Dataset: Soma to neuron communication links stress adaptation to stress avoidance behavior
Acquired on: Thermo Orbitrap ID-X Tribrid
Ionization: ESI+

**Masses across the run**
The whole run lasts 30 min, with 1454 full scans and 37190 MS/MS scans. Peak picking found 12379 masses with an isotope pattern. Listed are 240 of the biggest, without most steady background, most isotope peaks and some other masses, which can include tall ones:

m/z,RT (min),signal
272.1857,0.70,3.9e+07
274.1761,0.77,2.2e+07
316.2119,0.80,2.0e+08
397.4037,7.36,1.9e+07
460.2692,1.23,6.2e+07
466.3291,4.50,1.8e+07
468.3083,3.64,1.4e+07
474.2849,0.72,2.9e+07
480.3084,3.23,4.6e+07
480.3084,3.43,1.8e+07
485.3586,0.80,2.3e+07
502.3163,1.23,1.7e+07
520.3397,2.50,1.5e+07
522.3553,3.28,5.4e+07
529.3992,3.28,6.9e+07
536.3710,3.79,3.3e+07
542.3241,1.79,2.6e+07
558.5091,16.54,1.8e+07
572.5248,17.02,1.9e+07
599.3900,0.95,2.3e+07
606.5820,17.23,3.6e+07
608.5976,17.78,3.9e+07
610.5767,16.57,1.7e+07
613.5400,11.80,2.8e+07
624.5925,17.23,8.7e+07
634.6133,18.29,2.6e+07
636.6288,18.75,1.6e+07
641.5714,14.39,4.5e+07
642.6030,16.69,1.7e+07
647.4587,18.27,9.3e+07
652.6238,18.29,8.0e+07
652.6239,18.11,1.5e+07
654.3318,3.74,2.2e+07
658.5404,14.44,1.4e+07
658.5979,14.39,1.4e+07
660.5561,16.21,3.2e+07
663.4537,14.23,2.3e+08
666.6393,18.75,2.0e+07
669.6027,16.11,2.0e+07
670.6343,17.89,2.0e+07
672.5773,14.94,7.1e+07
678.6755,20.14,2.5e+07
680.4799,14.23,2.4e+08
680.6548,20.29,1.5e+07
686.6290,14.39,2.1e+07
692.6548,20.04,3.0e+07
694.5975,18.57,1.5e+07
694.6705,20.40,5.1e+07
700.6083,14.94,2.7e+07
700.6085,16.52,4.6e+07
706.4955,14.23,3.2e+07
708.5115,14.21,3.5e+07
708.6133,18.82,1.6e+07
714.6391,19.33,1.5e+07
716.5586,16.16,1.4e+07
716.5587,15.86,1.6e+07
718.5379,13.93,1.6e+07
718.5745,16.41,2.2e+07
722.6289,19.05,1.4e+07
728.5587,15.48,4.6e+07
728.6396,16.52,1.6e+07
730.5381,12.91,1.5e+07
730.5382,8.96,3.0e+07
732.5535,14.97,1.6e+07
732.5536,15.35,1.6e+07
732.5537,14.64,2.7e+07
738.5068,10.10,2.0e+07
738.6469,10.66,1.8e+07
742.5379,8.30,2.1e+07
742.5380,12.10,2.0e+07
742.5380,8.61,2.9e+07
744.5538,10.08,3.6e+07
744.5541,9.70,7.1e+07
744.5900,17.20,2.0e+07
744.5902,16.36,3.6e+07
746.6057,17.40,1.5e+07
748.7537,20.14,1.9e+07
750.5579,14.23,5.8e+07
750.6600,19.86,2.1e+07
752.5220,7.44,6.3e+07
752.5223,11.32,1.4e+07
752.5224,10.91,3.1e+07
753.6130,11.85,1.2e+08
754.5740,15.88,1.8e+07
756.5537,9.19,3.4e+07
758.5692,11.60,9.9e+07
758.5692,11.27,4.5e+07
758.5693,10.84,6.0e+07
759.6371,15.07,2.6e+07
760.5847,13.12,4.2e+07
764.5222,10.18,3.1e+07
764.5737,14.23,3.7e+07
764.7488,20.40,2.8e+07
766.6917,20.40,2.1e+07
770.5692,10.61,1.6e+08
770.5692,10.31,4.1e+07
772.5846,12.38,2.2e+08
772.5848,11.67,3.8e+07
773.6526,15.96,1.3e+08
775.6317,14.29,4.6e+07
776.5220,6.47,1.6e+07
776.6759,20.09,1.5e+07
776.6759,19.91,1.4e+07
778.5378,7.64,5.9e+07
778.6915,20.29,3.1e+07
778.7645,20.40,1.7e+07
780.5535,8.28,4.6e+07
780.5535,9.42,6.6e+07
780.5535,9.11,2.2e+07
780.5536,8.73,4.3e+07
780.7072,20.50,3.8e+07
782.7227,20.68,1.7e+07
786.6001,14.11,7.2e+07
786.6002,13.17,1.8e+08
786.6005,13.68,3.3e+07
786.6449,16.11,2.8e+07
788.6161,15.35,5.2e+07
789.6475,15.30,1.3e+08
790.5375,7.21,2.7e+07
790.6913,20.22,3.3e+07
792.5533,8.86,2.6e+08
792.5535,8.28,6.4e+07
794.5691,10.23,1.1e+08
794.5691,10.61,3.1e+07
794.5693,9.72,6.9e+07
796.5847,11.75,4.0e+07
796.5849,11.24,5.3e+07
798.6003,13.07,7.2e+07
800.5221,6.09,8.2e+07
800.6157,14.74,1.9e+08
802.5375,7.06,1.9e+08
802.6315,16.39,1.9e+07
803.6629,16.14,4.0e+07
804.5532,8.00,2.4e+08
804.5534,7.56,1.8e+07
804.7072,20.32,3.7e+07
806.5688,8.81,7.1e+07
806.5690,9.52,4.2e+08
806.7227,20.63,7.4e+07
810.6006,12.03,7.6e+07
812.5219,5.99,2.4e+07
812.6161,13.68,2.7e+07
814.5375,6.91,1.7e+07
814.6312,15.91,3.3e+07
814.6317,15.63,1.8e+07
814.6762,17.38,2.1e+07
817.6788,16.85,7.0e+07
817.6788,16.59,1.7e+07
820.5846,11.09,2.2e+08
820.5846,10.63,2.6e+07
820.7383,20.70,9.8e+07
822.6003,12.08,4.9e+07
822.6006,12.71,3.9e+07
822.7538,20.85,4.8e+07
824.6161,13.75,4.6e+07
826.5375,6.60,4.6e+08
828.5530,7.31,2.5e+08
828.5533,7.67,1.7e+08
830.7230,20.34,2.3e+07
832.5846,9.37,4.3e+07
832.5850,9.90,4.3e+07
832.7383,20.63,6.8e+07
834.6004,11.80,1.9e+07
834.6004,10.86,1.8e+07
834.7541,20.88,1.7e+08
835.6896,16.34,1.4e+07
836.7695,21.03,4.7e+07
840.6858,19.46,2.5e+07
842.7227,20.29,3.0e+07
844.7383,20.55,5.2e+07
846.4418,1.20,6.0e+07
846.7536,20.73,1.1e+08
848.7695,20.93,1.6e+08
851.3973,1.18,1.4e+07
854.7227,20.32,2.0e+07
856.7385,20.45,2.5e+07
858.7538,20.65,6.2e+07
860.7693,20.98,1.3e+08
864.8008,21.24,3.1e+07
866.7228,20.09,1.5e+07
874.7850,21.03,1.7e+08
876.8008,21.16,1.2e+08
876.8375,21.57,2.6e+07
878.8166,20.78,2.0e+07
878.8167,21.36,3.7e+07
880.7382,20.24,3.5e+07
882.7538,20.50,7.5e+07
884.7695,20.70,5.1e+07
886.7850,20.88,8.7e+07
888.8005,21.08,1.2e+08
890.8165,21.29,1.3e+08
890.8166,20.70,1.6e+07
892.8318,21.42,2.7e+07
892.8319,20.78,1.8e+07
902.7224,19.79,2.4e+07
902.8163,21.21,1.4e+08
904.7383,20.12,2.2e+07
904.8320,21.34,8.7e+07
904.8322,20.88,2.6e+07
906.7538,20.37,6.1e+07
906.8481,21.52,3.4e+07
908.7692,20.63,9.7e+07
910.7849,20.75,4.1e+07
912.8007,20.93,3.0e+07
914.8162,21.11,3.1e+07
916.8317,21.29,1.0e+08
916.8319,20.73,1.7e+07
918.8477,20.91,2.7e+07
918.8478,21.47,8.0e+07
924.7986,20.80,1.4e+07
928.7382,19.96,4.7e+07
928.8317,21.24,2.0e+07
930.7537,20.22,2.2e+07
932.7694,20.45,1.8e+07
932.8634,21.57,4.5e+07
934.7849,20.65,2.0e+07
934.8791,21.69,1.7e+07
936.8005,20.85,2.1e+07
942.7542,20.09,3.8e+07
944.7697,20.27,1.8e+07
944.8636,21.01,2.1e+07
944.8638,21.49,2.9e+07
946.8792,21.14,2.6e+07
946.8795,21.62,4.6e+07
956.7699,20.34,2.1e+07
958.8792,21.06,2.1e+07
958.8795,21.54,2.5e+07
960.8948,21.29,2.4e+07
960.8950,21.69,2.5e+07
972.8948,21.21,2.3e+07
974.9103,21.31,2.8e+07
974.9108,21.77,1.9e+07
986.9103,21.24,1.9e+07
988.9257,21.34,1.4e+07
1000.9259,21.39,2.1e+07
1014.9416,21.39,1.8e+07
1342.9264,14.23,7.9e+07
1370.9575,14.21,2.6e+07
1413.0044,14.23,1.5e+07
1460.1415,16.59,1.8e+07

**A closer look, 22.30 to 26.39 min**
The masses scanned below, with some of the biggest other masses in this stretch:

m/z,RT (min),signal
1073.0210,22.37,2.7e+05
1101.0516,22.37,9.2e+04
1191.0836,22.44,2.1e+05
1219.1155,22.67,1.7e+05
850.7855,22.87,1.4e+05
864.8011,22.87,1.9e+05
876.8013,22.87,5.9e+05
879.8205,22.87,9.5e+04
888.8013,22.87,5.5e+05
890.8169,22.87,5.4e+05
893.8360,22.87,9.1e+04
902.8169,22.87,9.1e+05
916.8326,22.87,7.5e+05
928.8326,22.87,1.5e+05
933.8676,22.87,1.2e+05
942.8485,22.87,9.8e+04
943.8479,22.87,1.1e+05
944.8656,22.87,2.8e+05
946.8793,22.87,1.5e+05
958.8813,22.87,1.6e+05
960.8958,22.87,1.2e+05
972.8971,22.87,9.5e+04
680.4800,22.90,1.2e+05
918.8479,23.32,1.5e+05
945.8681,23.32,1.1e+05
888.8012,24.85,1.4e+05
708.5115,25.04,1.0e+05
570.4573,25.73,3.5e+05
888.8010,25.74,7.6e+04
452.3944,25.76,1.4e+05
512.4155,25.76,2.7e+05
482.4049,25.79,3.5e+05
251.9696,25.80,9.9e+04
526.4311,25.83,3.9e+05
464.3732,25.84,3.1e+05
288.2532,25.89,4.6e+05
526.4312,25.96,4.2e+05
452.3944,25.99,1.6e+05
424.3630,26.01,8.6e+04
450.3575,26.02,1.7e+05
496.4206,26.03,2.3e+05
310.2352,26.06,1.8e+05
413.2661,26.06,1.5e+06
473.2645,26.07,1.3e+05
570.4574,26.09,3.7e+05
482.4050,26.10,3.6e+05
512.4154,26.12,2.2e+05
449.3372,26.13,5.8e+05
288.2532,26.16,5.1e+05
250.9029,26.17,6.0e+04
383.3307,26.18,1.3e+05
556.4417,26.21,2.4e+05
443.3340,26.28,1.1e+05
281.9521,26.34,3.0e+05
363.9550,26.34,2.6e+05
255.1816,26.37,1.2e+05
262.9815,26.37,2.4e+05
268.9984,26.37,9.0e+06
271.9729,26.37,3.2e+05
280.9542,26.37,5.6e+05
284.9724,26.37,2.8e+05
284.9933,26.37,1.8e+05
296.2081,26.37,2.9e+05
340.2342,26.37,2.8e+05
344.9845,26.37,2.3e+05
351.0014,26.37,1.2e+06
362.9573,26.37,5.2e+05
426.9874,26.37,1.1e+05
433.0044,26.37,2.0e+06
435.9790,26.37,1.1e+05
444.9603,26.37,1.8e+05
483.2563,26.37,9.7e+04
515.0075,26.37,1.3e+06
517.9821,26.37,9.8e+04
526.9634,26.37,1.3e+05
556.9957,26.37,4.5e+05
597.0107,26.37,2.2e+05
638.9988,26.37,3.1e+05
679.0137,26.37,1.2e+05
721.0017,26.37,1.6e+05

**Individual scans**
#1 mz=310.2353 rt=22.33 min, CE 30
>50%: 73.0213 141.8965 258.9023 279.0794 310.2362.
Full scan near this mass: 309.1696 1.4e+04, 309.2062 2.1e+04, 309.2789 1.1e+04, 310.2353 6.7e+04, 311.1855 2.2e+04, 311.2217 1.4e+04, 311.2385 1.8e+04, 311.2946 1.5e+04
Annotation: Ion formula C16H33NNaO3+; adduct and structure open. This ion alone may not settle the call. Some main peaks are unassigned, so the spectrum may be mixed.

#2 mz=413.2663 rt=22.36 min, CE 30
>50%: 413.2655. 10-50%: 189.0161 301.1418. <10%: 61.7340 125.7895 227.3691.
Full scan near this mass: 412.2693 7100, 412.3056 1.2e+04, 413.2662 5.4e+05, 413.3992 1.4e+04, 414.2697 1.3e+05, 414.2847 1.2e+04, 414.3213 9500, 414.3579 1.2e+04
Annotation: Best ion formula, uncertain: C24H38NaO4+. This scan alone may not settle the call.

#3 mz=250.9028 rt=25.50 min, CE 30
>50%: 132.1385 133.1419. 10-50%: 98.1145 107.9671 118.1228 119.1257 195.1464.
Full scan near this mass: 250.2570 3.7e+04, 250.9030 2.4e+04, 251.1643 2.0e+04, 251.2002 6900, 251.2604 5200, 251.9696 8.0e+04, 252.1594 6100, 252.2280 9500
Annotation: Unknown. The spectrum may be mixed.

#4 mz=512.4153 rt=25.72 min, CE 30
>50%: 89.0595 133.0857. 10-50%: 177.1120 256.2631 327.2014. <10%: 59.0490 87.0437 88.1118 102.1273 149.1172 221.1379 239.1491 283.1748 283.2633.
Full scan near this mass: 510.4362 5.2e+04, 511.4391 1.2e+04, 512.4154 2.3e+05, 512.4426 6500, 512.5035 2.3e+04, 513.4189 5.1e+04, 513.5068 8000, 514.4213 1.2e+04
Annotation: C26H58NO8+; most likely C26H54O8 as [M+NH4]+. No structure assigned. Estimated probability 0.94.

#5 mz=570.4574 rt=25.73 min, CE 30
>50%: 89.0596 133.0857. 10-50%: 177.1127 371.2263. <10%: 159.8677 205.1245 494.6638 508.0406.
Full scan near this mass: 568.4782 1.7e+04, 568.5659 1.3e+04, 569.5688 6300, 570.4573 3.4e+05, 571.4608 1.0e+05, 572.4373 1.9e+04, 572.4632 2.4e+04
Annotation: C29H64NO9+; most likely C29H60O9 as [M+NH4]+. No structure assigned. Estimated probability 0.94.
Candidates for C29H60O9 [M+NH4]+, with the chance of each:
  0.26 CCCCCCCCCCCC(C)OCCOCCOCCOCCOCCOCCOCCOCCO
  0.14 CCCCCCCCCCCCCOCCOCCOCCOCCOCCOCCOCCOCCO
  0.04 CCCCCCCCCCC(CC)OCCOCCOCCOCCOCCOCCOCCOCCO (in silico)
  0.03 CCCCCCC(CCCCCC)OCCOCCOCCOCCOCCOCCOCCOCCO (in silico)
  0.53 not listed

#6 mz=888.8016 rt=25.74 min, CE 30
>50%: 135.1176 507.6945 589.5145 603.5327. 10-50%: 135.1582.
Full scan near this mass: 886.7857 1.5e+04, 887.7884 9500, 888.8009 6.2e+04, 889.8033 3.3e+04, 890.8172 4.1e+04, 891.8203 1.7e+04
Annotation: [M+NH4]+ of TG 53:3, C56H102O6 (rule-based lipid annotation).

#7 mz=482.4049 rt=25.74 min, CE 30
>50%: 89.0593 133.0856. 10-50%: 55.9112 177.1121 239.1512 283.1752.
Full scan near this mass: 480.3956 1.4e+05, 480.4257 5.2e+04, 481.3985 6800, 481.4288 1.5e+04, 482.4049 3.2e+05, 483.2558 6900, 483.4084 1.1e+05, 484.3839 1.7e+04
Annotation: C25H56NO7+; most likely C25H52O7 as [M+NH4]+. No structure assigned. Estimated probability 0.93.
Candidates for C25H52O7 [M+NH4]+, with the chance of each:
  0.28 CCCCCCCCCCCCCOCCOCCOCCOCCOCCOCCO
  0.06 CCCCCCCCCCCC(C)OCCOCCOCCOCCOCCOCCO (in silico)
  0.66 not listed

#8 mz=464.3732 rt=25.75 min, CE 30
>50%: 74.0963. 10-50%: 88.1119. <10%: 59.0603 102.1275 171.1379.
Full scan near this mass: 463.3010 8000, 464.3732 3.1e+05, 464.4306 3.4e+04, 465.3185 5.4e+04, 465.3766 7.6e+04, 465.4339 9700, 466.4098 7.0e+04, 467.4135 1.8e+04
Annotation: Best ion formula, uncertain: C28H50NO4+. Estimated probability 0.85.

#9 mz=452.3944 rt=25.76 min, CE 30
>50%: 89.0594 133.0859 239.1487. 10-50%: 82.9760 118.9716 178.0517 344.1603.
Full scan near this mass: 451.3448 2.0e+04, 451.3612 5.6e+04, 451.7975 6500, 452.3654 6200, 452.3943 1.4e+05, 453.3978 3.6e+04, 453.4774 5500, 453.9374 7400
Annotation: C24H54NO6+; most likely C24H50O6 as [M+NH4]+. No structure assigned. Estimated probability 0.93. Class: Organooxygen compounds.

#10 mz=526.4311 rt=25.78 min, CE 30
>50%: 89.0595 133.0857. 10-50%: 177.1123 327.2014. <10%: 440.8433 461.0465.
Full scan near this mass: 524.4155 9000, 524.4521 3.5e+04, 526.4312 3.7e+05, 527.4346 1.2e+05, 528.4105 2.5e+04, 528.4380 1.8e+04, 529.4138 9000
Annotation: C27H60NO8+; most likely C27H56O8 as [M+NH4]+. No structure assigned. Estimated probability 0.98.
Candidates for C27H56O8 [M+NH4]+, with the chance of each:
  0.19 CCCCCCCCCCCCCOCCOCCOCCOCCOCCOCCOCCO
  0.10 CCCCCCCCCCCC(C)OCCOCCOCCOCCOCCOCCOCCO (in silico)
  0.71 not listed

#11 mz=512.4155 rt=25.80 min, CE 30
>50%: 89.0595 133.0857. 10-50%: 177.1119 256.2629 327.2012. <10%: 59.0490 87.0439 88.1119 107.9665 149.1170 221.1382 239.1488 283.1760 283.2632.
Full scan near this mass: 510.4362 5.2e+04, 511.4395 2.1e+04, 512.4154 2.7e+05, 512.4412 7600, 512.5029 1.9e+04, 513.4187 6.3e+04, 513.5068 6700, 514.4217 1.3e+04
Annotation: C26H58NO8+; most likely C26H54O8 as [M+NH4]+. No structure assigned. Estimated probability 0.94.

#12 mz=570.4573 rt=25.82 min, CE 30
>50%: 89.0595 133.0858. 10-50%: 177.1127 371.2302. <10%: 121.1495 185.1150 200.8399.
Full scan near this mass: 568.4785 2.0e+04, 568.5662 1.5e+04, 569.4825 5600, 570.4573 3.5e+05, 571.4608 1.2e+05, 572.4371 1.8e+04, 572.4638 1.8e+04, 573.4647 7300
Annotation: C29H64NO9+; most likely C29H60O9 as [M+NH4]+. No structure assigned. Estimated probability 0.95.
Candidates for C29H60O9 [M+NH4]+, with the chance of each:
  0.26 CCCCCCCCCCCC(C)OCCOCCOCCOCCOCCOCCOCCOCCO
  0.14 CCCCCCCCCCCCCOCCOCCOCCOCCOCCOCCOCCOCCO
  0.04 CCCCCCCCCCC(CC)OCCOCCOCCOCCOCCOCCOCCOCCO (in silico)
  0.03 CCCCCCC(CCCCCC)OCCOCCOCCOCCOCCOCCOCCOCCO (in silico)
  0.53 not listed

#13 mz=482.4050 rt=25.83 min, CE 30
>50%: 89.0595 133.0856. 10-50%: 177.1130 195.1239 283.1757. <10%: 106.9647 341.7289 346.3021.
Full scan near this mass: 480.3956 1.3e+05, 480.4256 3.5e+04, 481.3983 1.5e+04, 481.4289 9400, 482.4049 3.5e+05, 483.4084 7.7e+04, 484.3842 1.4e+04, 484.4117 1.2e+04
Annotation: C25H56NO7+; most likely C25H52O7 as [M+NH4]+. No structure assigned. Estimated probability 0.92. Class: Organooxygen compounds.
Candidates for C25H52O7 [M+NH4]+, with the chance of each:
  0.28 CCCCCCCCCCCCCOCCOCCOCCOCCOCCOCCO
  0.06 CCCCCCCCCCCC(C)OCCOCCOCCOCCOCCOCCO (in silico)
  0.66 not listed

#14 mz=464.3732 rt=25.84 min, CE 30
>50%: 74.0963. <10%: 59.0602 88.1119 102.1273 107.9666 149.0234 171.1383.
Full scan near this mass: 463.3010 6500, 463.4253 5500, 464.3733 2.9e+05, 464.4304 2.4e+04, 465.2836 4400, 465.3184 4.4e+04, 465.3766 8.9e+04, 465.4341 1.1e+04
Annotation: Best ion formula, uncertain: C28H50NO4+. Estimated probability 0.78.

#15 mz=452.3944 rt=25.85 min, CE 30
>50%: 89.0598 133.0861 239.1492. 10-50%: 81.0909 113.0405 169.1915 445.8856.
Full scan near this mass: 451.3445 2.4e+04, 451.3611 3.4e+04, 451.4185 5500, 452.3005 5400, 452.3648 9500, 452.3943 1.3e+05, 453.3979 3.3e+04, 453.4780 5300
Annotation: C24H54NO6+; most likely C24H50O6 as [M+NH4]+. No structure assigned. Estimated probability 0.92.

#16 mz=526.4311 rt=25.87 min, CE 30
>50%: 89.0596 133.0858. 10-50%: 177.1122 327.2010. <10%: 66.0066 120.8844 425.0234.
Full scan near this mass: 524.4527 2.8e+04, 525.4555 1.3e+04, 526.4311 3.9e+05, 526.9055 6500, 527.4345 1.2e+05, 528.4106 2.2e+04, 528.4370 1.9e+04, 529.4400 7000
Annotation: C27H60NO8+; most likely C27H56O8 as [M+NH4]+. No structure assigned. Estimated probability 0.98. Class: Organooxygen compounds.
Candidates for C27H56O8 [M+NH4]+, with the chance of each:
  0.19 CCCCCCCCCCCCCOCCOCCOCCOCCOCCOCCOCCO
  0.10 CCCCCCCCCCCC(C)OCCOCCOCCOCCOCCOCCOCCO (in silico)
  0.71 not listed

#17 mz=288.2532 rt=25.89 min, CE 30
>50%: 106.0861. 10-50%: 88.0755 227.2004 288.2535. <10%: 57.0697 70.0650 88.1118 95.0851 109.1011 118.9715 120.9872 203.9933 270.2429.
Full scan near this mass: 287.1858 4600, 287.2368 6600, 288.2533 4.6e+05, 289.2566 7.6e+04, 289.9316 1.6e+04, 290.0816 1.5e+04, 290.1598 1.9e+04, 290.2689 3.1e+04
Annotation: Lauryl diethanolamide, C16H33NO3, [M+H]+, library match (level 2). SMILES CCCCCCCCCCCC(=O)N(CCO)CCO The spectrum does not place double bonds or branches.

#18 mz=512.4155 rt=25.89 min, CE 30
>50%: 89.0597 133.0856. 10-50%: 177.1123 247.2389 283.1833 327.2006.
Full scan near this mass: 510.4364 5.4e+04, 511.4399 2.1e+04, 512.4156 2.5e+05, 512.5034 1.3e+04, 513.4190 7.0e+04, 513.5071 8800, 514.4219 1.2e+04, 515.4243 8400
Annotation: Peaks explained: 177.1123 C8H17O4+, 133.0856 C6H13O3+, 89.0597 C4H9O2+. C26H58NO8+; most likely C26H54O8 as [M+NH4]+. No structure assigned. Estimated probability 0.96.

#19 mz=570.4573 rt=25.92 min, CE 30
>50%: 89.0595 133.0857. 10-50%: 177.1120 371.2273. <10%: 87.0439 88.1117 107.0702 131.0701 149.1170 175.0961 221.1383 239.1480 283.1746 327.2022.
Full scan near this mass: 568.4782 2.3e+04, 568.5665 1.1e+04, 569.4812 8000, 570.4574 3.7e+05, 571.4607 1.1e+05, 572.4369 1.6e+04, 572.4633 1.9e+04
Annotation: Assigned ions: 177.1120 C8H17O4+, 133.0857 C6H13O3+, 89.0595 C4H9O2+. C29H64NO9+; most likely C29H60O9 as [M+NH4]+. No structure assigned. Estimated probability 0.96.
Candidates for C29H60O9 [M+NH4]+, with the chance of each:
  0.26 CCCCCCCCCCCC(C)OCCOCCOCCOCCOCCOCCOCCOCCO
  0.14 CCCCCCCCCCCCCOCCOCCOCCOCCOCCOCCOCCOCCO
  0.04 CCCCCCCCCCC(CC)OCCOCCOCCOCCOCCOCCOCCOCCO (in silico)
  0.03 CCCCCCC(CCCCCC)OCCOCCOCCOCCOCCOCCOCCOCCO (in silico)
  0.53 not listed

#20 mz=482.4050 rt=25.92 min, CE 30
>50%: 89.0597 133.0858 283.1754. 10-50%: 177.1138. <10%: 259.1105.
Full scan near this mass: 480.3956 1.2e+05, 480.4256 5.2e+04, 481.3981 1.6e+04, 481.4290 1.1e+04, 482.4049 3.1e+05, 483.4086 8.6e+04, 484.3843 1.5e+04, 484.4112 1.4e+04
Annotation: Ion formula C25H56NO7+; adduct and structure open. Estimated probability 1.00.

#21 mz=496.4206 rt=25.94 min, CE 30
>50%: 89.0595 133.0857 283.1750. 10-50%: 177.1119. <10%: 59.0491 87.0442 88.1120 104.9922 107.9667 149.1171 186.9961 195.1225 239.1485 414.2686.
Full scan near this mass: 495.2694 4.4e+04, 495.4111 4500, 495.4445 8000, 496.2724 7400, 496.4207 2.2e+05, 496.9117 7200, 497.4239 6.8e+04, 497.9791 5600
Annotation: Assigned ions: 283.1750 C12H27O7+, 239.1485 C10H23O6+. C26H58NO7+; most likely C26H54O7 as [M+NH4]+. No structure assigned. Estimated probability 0.91.

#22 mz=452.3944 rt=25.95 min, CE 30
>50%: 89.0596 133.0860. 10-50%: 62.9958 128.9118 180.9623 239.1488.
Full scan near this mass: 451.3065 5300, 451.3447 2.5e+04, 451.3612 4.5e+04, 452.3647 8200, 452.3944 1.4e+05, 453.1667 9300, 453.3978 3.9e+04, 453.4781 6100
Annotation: C24H54NO6+; most likely C24H50O6 as [M+NH4]+. No structure assigned. Estimated probability 0.93. Class: Organooxygen compounds.

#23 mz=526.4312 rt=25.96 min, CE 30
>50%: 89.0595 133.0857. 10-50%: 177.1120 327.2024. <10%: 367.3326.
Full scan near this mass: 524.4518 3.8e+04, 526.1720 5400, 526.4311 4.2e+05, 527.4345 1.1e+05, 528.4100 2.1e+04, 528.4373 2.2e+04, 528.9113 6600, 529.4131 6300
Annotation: C27H60NO8+; most likely C27H56O8 as [M+NH4]+. No structure assigned. Estimated probability 0.98.
Candidates for C27H56O8 [M+NH4]+, with the chance of each:
  0.19 CCCCCCCCCCCCCOCCOCCOCCOCCOCCOCCOCCO
  0.10 CCCCCCCCCCCC(C)OCCOCCOCCOCCOCCOCCOCCO (in silico)
  0.71 not listed

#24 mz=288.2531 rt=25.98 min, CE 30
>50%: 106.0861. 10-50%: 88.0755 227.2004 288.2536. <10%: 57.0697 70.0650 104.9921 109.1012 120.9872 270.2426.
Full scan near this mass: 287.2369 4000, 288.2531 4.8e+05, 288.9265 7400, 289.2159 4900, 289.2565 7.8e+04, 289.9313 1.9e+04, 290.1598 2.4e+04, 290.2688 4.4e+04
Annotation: Assigned product ions: 227.2004 C14H27O2+, 106.0861 C4H12NO2+, 88.0755 C4H10NO+. Neutral formula C16H33NO3 ([M+H]+); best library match Lauryl diethanolamide, SMILES C(=O)(CCCCCCCCCCC)N(CCO)CCO. The spectrum does not place double bonds or branches.

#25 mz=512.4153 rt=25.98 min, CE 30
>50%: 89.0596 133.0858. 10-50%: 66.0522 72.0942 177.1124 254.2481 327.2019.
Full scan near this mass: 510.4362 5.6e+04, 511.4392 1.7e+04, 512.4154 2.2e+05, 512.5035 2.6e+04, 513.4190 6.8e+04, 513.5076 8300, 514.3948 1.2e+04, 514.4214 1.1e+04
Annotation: C26H58NO8+; most likely C26H54O8 as [M+NH4]+. No structure assigned. Estimated probability 0.95. Class: Organooxygen compounds.

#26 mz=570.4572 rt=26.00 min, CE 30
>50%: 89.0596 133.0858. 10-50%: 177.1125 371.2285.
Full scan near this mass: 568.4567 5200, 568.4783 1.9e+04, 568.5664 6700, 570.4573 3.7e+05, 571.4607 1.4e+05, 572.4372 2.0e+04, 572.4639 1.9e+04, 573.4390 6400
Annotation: Peaks explained: 177.1125 C8H17O4+, 133.0858 C6H13O3+, 89.0596 C4H9O2+. C29H64NO9+; most likely C29H60O9 as [M+NH4]+. No structure assigned. Estimated probability 0.96. Class: Organooxygen compounds.
Candidates for C29H60O9 [M+NH4]+, with the chance of each:
  0.26 CCCCCCCCCCCC(C)OCCOCCOCCOCCOCCOCCOCCOCCO
  0.14 CCCCCCCCCCCCCOCCOCCOCCOCCOCCOCCOCCOCCO
  0.04 CCCCCCCCCCC(CC)OCCOCCOCCOCCOCCOCCOCCOCCO (in silico)
  0.03 CCCCCCC(CCCCCC)OCCOCCOCCOCCOCCOCCOCCOCCO (in silico)
  0.53 not listed

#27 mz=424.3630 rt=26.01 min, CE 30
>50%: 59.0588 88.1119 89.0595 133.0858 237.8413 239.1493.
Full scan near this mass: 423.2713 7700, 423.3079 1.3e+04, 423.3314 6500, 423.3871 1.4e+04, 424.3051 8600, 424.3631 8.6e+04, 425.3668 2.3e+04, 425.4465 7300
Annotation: Ion formula C22H50NO6+; adduct and structure open. Estimated probability 0.98. Class: Organooxygen compounds.

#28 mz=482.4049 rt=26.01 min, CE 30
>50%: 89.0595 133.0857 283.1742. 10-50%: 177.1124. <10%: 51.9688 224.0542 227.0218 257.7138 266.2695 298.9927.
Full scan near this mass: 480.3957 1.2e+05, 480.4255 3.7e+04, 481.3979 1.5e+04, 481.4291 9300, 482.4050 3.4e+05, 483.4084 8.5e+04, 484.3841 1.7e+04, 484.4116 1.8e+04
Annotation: C25H56NO7+; most likely C25H52O7 as [M+NH4]+. No structure assigned. Estimated probability 0.92.
Candidates for C25H52O7 [M+NH4]+, with the chance of each:
  0.28 CCCCCCCCCCCCCOCCOCCOCCOCCOCCOCCO
  0.06 CCCCCCCCCCCC(C)OCCOCCOCCOCCOCCOCCO (in silico)
  0.66 not listed

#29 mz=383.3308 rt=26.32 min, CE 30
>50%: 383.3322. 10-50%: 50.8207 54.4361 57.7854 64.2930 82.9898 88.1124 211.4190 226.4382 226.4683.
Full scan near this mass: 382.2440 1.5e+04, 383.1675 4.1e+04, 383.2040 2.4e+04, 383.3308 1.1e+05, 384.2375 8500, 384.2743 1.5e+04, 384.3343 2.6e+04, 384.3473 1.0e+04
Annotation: Best ion formula, uncertain: C27H43O+. This scan alone may not settle the call. Some main peaks are unassigned, so the spectrum may be mixed.

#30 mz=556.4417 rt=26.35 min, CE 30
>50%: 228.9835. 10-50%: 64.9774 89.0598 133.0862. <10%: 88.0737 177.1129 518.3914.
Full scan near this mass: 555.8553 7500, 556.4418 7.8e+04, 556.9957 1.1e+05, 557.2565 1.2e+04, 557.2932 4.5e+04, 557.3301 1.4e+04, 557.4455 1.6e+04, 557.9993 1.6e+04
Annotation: Assigned ions: 133.0862 C6H13O3+, 89.0598 C4H9O2+. Best ion formula, uncertain: C28H62NO9+. The spectrum may be mixed.

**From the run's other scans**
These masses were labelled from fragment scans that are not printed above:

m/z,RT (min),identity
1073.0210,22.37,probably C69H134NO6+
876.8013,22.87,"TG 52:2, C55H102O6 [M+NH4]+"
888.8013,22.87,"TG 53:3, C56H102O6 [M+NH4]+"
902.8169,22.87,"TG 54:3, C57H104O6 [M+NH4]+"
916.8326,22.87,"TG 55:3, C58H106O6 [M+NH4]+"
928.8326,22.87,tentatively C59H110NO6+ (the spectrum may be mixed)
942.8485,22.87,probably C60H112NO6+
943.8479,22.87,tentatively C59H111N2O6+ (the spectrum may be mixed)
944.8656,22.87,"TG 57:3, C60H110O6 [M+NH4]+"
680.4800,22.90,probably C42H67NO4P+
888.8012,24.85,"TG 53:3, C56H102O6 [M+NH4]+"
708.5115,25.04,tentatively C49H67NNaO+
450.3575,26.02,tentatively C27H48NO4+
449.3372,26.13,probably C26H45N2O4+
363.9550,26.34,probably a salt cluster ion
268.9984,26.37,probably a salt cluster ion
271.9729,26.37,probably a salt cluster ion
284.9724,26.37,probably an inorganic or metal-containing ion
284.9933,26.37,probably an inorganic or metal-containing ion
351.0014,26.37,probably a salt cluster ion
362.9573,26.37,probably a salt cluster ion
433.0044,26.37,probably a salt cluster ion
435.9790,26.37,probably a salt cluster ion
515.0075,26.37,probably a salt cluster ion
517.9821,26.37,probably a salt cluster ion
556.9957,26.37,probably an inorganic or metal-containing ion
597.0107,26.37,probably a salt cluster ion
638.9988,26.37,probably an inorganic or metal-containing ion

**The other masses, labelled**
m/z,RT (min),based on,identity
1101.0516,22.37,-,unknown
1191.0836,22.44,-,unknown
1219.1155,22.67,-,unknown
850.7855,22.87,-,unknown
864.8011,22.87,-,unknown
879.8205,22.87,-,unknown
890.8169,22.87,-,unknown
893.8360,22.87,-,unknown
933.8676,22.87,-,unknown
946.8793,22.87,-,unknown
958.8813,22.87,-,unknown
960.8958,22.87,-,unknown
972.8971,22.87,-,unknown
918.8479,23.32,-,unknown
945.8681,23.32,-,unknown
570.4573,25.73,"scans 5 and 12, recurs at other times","probably C29H60O9 [M+NH4]+ (perhaps background, or a peak's tail)"
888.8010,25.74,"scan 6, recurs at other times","TG 53:3, C56H102O6 [M+NH4]+ (perhaps background, or a peak's tail)"
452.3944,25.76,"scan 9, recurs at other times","probably C24H50O6 [M+NH4]+ (perhaps background, or a peak's tail)"
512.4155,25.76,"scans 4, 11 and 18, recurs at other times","probably C26H54O8 [M+NH4]+ (perhaps background, or a peak's tail)"
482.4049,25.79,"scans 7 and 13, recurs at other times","probably C25H52O7 [M+NH4]+ (perhaps background, or a peak's tail)"
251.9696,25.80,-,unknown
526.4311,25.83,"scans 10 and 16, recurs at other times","probably C27H56O8 [M+NH4]+ (perhaps background, or a peak's tail)"
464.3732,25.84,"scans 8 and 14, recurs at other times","tentatively C28H50NO4+ (perhaps background, or a peak's tail)"
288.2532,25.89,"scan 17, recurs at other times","putatively Lauryl diethanolamide or an isomer, C16H33NO3 [M+H]+, usually a lab contaminant (perhaps background, or a peak's tail)"
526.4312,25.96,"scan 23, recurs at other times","probably C27H56O8 [M+NH4]+ (perhaps background, or a peak's tail)"
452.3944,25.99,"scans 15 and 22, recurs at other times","probably C24H50O6 [M+NH4]+ (perhaps background, or a peak's tail)"
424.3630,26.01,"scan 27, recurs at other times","C22H50NO6+ (perhaps background, or a peak's tail)"
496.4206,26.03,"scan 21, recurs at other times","probably C26H54O7 [M+NH4]+ (perhaps background, or a peak's tail)"
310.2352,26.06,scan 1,probably C16H33NNaO3+ (the spectrum may be mixed)
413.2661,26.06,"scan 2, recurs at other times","tentatively C24H38NaO4+ (perhaps background, or a peak's tail)"
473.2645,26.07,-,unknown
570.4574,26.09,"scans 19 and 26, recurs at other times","probably C29H60O9 [M+NH4]+ (perhaps background, or a peak's tail)"
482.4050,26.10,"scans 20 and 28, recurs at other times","probably C25H52O7 [M+NH4]+ (perhaps background, or a peak's tail)"
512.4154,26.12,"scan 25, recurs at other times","probably C26H54O8 [M+NH4]+ (perhaps background, or a peak's tail)"
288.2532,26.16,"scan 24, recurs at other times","putatively Lauryl diethanolamide or an isomer, C16H33NO3 [M+H]+, usually a lab contaminant (perhaps background, or a peak's tail)"
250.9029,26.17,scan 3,unknown
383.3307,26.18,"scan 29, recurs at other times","tentatively C27H43O+ (the spectrum may be mixed) (perhaps background, or a peak's tail)"
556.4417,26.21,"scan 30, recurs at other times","tentatively C28H62NO9+ (the spectrum may be mixed) (perhaps background, or a peak's tail)"
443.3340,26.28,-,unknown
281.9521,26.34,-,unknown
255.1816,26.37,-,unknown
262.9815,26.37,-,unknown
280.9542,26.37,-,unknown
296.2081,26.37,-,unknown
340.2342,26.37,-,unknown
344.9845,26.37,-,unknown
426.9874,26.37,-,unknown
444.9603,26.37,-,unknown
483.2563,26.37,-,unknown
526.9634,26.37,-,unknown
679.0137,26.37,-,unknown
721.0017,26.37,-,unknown